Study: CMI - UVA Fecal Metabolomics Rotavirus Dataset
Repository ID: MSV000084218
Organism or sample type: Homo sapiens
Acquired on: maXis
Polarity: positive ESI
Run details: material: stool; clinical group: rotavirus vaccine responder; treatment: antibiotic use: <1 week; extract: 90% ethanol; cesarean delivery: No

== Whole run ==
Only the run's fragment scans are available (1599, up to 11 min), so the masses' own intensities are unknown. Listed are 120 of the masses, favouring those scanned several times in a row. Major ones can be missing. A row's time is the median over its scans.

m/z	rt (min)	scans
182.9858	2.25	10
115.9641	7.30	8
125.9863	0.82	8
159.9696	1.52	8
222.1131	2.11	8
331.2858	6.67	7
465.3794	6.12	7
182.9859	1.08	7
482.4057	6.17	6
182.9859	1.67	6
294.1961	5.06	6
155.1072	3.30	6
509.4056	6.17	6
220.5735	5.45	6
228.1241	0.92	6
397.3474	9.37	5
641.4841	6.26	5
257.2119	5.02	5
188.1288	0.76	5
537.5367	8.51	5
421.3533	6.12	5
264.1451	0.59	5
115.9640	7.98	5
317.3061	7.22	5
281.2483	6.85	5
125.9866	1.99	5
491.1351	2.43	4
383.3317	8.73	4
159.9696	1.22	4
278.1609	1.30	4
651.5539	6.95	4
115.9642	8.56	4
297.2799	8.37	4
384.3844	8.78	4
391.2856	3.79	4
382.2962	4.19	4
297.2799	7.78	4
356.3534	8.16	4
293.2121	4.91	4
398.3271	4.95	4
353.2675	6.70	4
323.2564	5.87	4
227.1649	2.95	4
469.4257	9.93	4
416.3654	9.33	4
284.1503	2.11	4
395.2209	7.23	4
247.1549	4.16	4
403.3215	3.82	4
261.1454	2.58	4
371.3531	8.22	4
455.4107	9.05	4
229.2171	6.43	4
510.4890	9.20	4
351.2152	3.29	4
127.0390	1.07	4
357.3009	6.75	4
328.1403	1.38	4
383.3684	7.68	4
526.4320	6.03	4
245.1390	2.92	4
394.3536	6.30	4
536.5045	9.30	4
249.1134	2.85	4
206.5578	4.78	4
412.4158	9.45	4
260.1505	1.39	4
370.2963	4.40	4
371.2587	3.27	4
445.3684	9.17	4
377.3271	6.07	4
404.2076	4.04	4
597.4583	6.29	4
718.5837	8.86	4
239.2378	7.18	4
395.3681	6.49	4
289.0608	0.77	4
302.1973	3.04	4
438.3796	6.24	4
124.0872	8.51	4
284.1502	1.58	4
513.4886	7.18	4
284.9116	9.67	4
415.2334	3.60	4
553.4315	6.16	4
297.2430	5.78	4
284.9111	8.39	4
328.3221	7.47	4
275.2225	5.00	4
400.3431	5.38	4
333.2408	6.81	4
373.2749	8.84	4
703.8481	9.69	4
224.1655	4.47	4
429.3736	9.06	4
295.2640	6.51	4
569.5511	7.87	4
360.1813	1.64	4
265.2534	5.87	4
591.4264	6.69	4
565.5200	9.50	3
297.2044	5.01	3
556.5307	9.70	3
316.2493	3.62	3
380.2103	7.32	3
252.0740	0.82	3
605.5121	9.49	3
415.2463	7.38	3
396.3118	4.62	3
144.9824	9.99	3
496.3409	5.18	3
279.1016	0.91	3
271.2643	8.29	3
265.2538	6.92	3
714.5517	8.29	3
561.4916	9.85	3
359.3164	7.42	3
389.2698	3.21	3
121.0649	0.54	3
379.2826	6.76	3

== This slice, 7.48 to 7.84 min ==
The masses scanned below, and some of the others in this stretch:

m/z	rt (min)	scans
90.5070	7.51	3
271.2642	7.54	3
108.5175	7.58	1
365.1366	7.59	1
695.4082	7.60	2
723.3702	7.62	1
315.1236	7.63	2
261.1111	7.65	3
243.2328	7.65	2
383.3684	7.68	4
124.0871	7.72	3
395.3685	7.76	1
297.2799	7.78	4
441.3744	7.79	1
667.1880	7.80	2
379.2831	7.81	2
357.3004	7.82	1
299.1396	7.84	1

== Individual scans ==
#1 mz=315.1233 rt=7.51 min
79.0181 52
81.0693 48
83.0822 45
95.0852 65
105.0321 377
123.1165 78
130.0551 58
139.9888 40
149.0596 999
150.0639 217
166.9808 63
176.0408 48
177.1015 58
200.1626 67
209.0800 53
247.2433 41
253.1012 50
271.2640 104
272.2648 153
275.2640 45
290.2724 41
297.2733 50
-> [M+H]+ of C18H18O5; a weak lead is Diethylene glycol dibenzoate, O=C(OCCOCCOC(=O)c1ccccc1)c1ccccc1 or something close to it. A better scan would help confirm this. (p = 0.54).
Assigned peaks: m/z 209.0800 C11H13O4+; m/z 149.0596 C9H9O2+; m/z 95.0852 C7H11+; m/z 81.0693 C6H9+; m/z 79.0181 C5H3O+
Possible structures for C18H18O5 [M+H]+ (probability): Diethylene glycol dibenzoate, O=C(OCCOCCOC(=O)c1ccccc1)c1ccccc1, p=0.39; not listed, p=0.61

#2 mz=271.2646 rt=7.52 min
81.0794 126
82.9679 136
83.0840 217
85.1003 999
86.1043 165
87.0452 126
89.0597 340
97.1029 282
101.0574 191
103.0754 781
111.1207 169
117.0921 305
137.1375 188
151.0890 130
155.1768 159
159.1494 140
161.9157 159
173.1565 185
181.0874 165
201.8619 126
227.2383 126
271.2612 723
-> Small ions: 103.0754 C5H11O2+, 89.0597 C4H9O2+. Possible markers: 89.0597 (polyethylene glycol unit).

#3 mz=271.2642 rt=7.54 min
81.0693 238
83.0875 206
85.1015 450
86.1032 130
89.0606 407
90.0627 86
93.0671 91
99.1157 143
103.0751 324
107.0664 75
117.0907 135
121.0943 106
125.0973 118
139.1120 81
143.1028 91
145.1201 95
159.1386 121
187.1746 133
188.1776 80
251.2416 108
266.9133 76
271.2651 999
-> Ion formula C17H35O2+; adduct and structure open. (p = 0.99). Likely class: Fatty Acyls.
Assigned peaks: m/z 271.2651 precursor; m/z 159.1386 C9H19O2+; m/z 139.1120 C9H15O+; m/z 117.0907 C6H13O2+; m/z 103.0751 C5H11O2+; m/z 85.1015 C6H13+; m/z 81.0693 C6H9+

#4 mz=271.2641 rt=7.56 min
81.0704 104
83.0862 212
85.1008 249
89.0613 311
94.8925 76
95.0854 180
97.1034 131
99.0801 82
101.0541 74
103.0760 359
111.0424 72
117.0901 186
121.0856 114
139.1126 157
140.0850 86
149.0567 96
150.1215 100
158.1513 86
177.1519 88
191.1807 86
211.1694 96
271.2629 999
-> Ion formula C17H35O2+; adduct and structure open.

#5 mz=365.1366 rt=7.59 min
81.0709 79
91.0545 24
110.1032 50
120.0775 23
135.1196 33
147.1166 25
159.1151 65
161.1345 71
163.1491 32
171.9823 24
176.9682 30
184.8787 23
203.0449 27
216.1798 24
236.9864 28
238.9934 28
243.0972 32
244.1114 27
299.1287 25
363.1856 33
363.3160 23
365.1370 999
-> Best ion formula, uncertain: C20H22NaO5+.

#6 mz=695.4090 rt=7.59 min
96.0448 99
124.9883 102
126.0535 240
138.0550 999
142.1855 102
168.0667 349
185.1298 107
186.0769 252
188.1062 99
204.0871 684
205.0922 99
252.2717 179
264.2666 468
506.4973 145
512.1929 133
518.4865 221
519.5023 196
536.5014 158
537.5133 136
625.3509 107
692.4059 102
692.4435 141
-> Small ions: 96.0448 C5H6NO+.

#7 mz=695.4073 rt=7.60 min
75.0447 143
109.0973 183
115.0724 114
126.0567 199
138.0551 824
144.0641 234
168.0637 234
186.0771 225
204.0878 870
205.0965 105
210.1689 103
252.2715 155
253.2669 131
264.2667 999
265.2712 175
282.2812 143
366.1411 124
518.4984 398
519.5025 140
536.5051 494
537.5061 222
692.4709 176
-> Small ions: 138.0551 C7H8NO2+, 75.0447 C3H7O2+.

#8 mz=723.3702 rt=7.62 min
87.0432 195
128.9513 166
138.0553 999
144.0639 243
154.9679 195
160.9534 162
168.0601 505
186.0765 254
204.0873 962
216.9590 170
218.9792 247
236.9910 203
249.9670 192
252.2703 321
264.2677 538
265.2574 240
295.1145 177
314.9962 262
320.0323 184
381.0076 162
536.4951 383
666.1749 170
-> Small ions: 138.0553 C7H8NO2+.

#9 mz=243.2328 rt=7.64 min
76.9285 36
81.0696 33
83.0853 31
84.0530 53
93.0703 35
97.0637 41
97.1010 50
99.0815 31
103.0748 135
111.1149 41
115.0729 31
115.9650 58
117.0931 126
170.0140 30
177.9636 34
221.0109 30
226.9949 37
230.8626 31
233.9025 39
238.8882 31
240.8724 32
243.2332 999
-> Ion formula C15H31O2+; adduct and structure open.

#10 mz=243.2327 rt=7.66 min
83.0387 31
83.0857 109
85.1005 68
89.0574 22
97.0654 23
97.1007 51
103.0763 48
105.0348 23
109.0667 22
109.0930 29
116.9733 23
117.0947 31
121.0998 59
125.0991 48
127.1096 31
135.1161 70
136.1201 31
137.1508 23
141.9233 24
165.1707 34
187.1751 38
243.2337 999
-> Small ions: 97.1007 C7H13+, 85.1005 C6H13+, 83.0857 C6H11+.

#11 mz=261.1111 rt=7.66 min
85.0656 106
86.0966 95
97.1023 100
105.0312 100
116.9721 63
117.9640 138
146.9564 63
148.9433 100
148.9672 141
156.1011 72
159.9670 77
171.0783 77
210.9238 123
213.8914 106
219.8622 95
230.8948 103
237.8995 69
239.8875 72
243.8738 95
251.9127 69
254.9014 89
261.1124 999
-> Small ions: 86.0966 C5H12N+, 85.0656 C5H9O+. Possible markers: 86.0966 (leucine or isoleucine immonium).

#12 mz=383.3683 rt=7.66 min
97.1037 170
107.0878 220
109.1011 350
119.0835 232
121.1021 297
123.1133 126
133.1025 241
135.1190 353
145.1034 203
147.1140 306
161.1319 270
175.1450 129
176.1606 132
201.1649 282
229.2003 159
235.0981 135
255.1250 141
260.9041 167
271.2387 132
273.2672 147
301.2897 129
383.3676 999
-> Best ion formula, uncertain: C28H47+. Some main peaks are unassigned, so the spectrum may be mixed.

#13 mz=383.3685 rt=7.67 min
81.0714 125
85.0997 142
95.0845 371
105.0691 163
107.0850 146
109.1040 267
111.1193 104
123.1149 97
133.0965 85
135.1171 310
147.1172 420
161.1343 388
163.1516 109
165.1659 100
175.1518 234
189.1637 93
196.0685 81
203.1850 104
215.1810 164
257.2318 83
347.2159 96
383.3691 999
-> Ion formula C28H47+; adduct and structure open.

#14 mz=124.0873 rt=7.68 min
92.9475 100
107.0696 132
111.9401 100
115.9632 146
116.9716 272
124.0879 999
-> Best ion formula, uncertain: C6H10N3+.

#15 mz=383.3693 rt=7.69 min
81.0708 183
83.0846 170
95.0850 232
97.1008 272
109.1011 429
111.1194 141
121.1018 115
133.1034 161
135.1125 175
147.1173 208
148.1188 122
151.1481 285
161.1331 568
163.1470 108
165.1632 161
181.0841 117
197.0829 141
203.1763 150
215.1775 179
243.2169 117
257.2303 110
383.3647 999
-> Small ions: 165.1632 C12H21+, 161.1331 C12H17+, 151.1481 C11H19+, 147.1173 C11H15+, 135.1125 C5H15N2O2+, 121.1018 C9H13+, 109.1011 C8H13+, 97.1008 C7H13+, 95.0850 C7H11+.

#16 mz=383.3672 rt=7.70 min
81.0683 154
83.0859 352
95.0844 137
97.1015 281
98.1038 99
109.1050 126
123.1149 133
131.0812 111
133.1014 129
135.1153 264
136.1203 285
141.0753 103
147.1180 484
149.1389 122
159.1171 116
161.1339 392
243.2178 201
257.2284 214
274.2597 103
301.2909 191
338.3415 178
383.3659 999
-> Best ion formula, uncertain: C28H47+.

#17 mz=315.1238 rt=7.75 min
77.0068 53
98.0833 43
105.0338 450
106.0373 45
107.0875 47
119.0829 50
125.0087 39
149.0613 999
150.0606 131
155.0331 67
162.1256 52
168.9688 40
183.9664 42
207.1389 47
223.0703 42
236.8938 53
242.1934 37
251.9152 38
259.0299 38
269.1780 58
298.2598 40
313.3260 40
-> Ion formula C18H19O5+; adduct and structure open. A better scan would help confirm this. Some main peaks are unassigned, so the spectrum may be mixed.

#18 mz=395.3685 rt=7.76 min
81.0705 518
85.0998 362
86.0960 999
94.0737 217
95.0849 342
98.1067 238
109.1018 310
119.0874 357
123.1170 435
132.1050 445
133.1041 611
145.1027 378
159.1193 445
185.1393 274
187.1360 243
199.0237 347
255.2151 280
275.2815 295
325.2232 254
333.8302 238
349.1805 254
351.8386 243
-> Small ions: 123.1170 C9H15+, 109.1018 C8H13+, 95.0849 C7H11+, 86.0960 C5H12N+, 81.0705 C6H9+. Possible markers: 86.0960 (leucine or isoleucine immonium).

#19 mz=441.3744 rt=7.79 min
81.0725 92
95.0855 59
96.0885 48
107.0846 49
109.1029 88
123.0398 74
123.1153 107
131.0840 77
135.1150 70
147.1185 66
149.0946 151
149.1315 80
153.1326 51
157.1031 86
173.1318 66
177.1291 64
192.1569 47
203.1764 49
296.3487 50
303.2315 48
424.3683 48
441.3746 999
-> Ion formula C30H49O2+; adduct and structure open.

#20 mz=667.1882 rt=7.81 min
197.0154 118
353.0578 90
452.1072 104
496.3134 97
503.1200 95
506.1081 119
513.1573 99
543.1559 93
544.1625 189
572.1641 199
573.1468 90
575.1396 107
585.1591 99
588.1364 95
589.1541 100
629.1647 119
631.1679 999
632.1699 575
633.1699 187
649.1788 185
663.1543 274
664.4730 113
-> Neutral losses: H2O to 649.1788, 2 H2O to 631.1679.

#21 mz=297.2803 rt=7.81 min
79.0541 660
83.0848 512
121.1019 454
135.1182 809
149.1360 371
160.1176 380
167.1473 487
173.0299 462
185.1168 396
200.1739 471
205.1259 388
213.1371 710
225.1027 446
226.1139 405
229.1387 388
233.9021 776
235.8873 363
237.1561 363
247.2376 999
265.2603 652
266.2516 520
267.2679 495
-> Best ion formula, uncertain: C19H37O2+. A better scan would help confirm this. Some main peaks are unassigned, so the spectrum may be mixed.

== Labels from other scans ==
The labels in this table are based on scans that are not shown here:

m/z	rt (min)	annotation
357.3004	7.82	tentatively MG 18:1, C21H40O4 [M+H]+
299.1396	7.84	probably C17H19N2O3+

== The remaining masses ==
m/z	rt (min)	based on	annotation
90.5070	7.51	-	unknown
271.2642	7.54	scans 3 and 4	C17H35O2+
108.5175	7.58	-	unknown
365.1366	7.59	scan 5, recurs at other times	tentatively C20H22NaO5+ (perhaps background, or a peak's tail)
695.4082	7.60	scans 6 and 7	unknown
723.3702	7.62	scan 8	unknown
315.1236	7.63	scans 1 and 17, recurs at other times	tentatively Diethylene glycol dibenzoate or an isomer, C18H18O5 [M+H]+, usually a lab contaminant (perhaps background, or a peak's tail)
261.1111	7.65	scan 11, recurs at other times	unknown (perhaps background, or a peak's tail)
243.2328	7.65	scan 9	probably C15H31O2+
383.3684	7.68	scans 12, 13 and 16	tentatively C28H47+ (the spectrum may be mixed)
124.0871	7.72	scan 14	tentatively C6H10N3+
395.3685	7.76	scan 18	unknown
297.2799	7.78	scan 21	tentatively C19H37O2+ (the spectrum may be mixed)
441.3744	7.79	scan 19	probably C30H49O2+
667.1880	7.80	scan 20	unknown
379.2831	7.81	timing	probably [M+Na]+ of the molecule that gives 357.3004 (tentatively MG 18:1)

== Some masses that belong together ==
- At 7.82 min, 2 masses probably come from one molecule, tentatively MG 18:1 (C21H40O4): 357.3004 [M+H]+ and 379.2831 [M+Na]+.